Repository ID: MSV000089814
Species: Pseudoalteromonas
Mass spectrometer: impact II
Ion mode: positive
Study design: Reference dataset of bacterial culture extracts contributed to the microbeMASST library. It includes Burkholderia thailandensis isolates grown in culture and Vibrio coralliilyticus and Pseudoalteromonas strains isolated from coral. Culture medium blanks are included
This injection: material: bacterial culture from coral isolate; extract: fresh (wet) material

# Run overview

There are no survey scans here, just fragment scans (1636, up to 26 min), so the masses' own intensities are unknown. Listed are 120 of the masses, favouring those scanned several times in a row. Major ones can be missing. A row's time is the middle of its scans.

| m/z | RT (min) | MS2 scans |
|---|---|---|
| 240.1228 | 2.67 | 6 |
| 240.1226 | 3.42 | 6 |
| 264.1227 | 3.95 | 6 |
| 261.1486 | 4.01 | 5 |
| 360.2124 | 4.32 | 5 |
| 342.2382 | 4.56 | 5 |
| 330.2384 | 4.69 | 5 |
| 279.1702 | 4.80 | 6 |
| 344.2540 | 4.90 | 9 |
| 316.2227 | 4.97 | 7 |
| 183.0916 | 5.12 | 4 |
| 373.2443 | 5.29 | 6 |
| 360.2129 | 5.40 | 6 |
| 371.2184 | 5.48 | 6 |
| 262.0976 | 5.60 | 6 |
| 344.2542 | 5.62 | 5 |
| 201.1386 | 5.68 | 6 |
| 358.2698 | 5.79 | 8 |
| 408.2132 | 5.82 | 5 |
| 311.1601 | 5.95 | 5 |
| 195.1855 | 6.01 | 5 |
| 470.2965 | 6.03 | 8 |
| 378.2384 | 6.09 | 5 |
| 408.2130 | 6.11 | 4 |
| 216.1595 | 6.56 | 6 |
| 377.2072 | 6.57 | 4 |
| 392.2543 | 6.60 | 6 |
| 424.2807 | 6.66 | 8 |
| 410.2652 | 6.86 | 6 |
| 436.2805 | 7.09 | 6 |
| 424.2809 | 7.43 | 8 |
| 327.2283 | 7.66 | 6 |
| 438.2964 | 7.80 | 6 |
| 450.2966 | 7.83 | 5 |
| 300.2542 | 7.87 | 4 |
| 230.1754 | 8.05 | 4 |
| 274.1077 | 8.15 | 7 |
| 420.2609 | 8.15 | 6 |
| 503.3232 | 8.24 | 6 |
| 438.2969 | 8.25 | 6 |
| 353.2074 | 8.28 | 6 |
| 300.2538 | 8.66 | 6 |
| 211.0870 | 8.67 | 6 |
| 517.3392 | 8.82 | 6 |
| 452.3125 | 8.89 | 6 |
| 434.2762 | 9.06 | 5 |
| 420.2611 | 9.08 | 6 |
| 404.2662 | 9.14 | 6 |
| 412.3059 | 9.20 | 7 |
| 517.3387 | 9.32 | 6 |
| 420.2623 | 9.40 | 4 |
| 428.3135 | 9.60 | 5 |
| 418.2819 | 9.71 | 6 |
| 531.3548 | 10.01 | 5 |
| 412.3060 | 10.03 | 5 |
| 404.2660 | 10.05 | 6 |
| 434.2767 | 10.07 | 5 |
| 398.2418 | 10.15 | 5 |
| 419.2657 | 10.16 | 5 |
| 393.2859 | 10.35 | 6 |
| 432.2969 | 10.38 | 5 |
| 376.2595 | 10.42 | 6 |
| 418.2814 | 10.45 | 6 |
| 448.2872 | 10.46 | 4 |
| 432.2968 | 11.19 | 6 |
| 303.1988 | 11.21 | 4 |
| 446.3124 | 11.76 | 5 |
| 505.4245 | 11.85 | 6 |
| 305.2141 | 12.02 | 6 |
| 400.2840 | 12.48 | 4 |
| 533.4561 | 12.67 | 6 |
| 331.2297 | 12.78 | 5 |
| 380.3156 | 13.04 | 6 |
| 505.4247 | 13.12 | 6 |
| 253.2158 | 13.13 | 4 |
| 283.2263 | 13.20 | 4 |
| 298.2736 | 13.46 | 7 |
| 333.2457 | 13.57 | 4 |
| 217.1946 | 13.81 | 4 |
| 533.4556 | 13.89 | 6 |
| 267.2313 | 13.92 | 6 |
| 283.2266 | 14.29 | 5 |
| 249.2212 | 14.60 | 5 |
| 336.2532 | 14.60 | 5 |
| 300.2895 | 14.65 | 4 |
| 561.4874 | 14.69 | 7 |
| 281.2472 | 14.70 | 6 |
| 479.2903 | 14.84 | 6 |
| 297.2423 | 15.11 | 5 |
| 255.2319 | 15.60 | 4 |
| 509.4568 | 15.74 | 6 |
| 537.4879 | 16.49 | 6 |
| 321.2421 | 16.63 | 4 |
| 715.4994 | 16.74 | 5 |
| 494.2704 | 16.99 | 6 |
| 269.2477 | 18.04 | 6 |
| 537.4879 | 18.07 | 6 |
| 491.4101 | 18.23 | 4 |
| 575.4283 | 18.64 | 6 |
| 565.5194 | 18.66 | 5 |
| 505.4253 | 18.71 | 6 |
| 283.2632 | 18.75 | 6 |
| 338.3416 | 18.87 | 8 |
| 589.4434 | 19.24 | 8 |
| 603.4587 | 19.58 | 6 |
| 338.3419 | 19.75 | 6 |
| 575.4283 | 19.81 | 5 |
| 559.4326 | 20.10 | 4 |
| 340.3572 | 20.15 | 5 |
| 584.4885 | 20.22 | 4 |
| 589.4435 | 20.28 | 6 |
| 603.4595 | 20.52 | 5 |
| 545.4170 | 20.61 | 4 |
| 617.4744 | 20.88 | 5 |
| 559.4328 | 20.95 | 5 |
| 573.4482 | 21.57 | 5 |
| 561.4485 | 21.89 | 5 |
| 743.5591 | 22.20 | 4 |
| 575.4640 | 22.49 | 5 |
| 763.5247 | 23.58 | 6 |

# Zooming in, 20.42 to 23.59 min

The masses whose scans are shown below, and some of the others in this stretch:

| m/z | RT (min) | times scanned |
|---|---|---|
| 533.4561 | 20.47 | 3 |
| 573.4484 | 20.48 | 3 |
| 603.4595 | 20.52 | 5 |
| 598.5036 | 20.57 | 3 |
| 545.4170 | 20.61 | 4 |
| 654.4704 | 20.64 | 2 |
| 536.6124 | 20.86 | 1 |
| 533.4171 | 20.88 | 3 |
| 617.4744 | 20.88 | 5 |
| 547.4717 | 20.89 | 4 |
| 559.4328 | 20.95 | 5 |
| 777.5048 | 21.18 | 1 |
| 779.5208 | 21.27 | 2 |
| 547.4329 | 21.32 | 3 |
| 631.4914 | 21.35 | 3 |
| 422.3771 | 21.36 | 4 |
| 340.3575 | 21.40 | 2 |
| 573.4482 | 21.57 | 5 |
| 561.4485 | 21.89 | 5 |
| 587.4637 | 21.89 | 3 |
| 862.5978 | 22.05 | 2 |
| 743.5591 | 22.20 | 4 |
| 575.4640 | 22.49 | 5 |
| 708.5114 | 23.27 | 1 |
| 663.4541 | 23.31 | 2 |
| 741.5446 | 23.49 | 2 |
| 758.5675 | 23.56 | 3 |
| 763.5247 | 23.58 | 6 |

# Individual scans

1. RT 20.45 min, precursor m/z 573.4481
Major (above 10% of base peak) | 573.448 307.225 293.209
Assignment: C34H62NaO5+; most likely C34H62O5 as [M+Na]+. No structure assigned. Confidence 0.89.
Peaks:
573.448 C34H62NaO5+ (precursor)
307.225 C17H32NaO3+
293.209 C16H30NaO3+

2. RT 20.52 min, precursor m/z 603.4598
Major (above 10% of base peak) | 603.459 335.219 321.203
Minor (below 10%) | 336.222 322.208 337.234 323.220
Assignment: Tentative composition C35H64NaO6+. Confidence 0.60.
Peaks:
603.459 C35H64NaO6+ (precursor)
337.234 C18H34NaO4+
335.219 C18H32NaO4+
321.203 C17H30NaO4+

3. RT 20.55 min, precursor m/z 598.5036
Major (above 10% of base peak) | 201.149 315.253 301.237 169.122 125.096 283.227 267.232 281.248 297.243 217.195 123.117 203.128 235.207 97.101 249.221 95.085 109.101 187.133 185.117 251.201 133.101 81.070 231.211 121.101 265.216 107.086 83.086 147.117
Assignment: Tentative composition C35H68NO6+. Confidence 0.69.
Peaks:
315.253 C18H35O4+
301.237 C17H33O4+
297.243 C18H33O3+
283.227 C17H31O3+
281.248 C18H33O2+
267.232 C17H31O2+
265.216 C17H29O2+
251.201 C16H27O2+
249.221 C17H29O+
231.211 C17H27+
217.195 C16H25+
203.128 C10H19O4+
201.149 C11H21O3+
187.133 C10H19O3+
185.117 C10H17O3+
169.122 C10H17O2+
147.117 C11H15+
133.101 C10H13+
125.096 C8H13O+
123.117 C9H15+
121.101 C9H13+
109.101 C8H13+
107.086 C8H11+
97.101 C7H13+
95.085 C7H11+
83.086 C6H11+
81.070 C6H9+

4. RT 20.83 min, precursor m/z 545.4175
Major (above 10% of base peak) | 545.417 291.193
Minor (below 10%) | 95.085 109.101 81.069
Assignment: C32H58NaO5+; most likely C32H58O5 as [M+Na]+. No structure assigned. Confidence 0.74.
Peaks:
545.417 C32H58NaO5+ (precursor)
291.193 C16H28NaO3+
109.101 C8H13+
95.085 C7H11+
81.069 C6H9+
Ranked candidates for C32H58O5 [M+Na]+:
11% 10-[(Z)-docos-13-enoyl]oxy-10-oxodecanoic acid, CCCCCCCCC=CCCCCCCCCCCCC(=O)OC(=O)CCCCCCCCC(=O)O
89% something else

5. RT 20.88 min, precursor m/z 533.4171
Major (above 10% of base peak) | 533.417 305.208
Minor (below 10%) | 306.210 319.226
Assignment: C31H58NaO5+; most likely C31H58O5 as [M+Na]+. No structure assigned. Confidence 0.98.
Peaks:
533.417 C31H58NaO5+ (precursor)
305.208 C17H30NaO3+

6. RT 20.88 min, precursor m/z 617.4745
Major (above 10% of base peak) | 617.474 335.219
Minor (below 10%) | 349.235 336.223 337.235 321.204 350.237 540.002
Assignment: Tentative composition C36H66NaO6+. Confidence 0.89.
Peaks:
617.474 C36H66NaO6+ (precursor)
349.235 C19H34NaO4+
337.235 C18H34NaO4+
335.219 C18H32NaO4+

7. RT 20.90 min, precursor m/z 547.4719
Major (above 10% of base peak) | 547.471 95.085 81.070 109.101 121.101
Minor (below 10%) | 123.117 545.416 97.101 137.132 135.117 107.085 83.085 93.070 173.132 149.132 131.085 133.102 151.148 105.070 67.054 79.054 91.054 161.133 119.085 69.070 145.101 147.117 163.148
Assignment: Tentative composition C35H63O4+. Confidence 0.67.
Peaks:
547.471 C35H63O4+ (precursor)
173.132 C13H17+
163.148 C12H19+
161.133 C12H17+
151.148 C11H19+
149.132 C11H17+
147.117 C11H15+
145.101 C11H13+
137.132 C10H17+
135.117 C10H15+
133.102 C10H13+
131.085 C10H11+
123.117 C9H15+
121.101 C9H13+
119.085 C9H11+
109.101 C8H13+
107.085 C8H11+
105.070 C8H9+
97.101 C7H13+
95.085 C7H11+
93.070 C7H9+
91.054 C7H7+
83.085 C6H11+
81.070 C6H9+
79.054 C6H7+
69.070 C5H9+
67.054 C5H7+

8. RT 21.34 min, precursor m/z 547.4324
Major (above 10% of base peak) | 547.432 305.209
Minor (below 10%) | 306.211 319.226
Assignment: Tentative composition C32H60NaO5+. Confidence 0.54.
Peaks:
547.432 C32H60NaO5+ (precursor)
305.209 C17H30NaO3+

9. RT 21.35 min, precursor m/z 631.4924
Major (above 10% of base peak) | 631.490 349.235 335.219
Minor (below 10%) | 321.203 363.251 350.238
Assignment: Tentative composition C39H67O6+. Confidence 0.82.
Peaks:
631.490 C39H67O6+ (precursor)
363.251 C22H35O4+
349.235 C21H33O4+

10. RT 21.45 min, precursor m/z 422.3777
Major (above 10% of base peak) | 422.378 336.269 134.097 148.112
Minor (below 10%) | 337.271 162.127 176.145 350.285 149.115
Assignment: C30H48N+; most likely C30H47N as [M+H]+. No structure assigned. Confidence 0.72.
Peaks:
422.378 C30H48N+ (precursor)
350.285 C25H36N+ (C5H12 lost)
336.269 C24H34N+ (C6H14 lost)
162.127 C11H16N+
148.112 C10H14N+
134.097 C9H12N+

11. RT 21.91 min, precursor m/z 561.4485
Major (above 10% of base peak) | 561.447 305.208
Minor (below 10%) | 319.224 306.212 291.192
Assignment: Tentative composition C33H62NaO5+.
Peaks:
561.447 C33H62NaO5+ (precursor)
319.224 C18H32NaO3+
305.208 C17H30NaO3+
291.192 C16H28NaO3+

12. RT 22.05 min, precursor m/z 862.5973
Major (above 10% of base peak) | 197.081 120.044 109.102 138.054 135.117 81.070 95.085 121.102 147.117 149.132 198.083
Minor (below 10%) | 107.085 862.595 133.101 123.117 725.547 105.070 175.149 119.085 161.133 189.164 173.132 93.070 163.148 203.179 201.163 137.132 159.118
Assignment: Low-mass fragments fit 173.132 C13H17+, 163.148 C12H19+, 161.133 C12H17+, 149.132 C11H17+, 147.117 C11H15+, 135.117 C10H15+, 133.101 C10H13+, 123.117 C9H15+, 121.102 C9H13+, 119.085 C9H11+, 109.102 C8H13+, 107.085 C8H11+, 105.070 C8H9+, 95.085 C7H11+, 93.070 C7H9+, 81.070 C6H9+.

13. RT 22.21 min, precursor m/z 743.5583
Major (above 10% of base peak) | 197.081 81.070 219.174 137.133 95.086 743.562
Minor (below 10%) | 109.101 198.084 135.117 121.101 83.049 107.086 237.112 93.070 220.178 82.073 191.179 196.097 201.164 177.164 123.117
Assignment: Low-mass fragments fit 137.133 C10H17+, 135.117 C10H15+, 121.101 C9H13+, 109.101 C8H13+, 95.086 C7H11+, 81.070 C6H9+.

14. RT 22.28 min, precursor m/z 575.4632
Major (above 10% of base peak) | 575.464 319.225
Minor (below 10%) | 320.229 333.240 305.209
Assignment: Tentative composition C34H64NaO5+. Confidence 0.83.
Peaks:
575.464 C34H64NaO5+ (precursor)
333.240 C19H34NaO3+
319.225 C18H32NaO3+
305.209 C17H30NaO3+

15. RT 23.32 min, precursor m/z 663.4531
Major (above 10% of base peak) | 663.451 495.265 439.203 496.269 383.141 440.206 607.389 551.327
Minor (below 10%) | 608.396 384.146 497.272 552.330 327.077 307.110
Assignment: [M+H]+ of Tris(2,4-di-tert-butylphenyl)phosphate (C42H63O4P); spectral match. CC(C)(C)c1ccc(OP(=O)(Oc2ccc(C(C)(C)C)cc2C(C)(C)C)Oc2ccc(C(C)(C)C)cc2C(C)(C)C)c(C(C)(C)C)c1.
Peaks:
663.451 C42H64O4P+ (precursor)
607.389 C38H56O4P+ (C4H8 lost)
551.327 C34H48O4P+ (C8H16 lost)
495.265 C30H40O4P+ (C12H24 lost)
439.203 C26H32O4P+
383.141 C22H24O4P+
327.077 C18H16O4P+

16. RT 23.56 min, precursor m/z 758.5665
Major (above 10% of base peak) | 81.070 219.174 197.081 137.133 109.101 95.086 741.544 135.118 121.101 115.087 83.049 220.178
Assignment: Low-mass fragments fit 137.133 C10H17+, 121.101 C9H13+, 109.101 C8H13+, 95.086 C7H11+, 81.070 C6H9+. Tentative formulas, best first: C42H81NO8P+, score 0.40.

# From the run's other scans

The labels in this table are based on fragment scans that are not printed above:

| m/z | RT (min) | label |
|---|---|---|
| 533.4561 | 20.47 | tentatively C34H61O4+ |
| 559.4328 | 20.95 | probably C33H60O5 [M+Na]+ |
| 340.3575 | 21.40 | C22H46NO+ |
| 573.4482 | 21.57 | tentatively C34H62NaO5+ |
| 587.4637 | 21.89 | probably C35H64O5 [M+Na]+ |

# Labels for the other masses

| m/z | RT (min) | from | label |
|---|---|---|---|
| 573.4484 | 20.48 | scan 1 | probably C34H62O5 [M+Na]+ |
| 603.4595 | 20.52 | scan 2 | tentatively C35H64NaO6+ |
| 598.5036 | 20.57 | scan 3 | tentatively C35H68NO6+ |
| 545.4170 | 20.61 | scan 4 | probably C32H58O5 [M+Na]+ |
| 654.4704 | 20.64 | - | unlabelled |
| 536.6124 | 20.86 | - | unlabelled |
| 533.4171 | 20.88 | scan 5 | probably C31H58O5 [M+Na]+ |
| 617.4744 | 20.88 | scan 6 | tentatively C36H66NaO6+ |
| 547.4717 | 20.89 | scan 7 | tentatively C35H63O4+ |
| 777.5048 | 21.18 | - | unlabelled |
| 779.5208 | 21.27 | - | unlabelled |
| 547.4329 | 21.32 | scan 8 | tentatively C32H60NaO5+ |
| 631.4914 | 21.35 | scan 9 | tentatively C39H67O6+ |
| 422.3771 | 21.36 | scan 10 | probably C30H47N [M+H]+ |
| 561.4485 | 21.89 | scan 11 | tentatively C33H62NaO5+ |
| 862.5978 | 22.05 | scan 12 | unlabelled |
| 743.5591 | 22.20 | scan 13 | unlabelled |
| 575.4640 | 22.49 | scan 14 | tentatively C34H64NaO5+ |
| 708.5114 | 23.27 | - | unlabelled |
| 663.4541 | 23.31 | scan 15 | putatively Tris(2,4-di-tert-butylphenyl)phosphate, C42H63O4P [M+H]+, usually a lab contaminant |
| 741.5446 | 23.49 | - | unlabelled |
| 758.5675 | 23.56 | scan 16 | unlabelled |
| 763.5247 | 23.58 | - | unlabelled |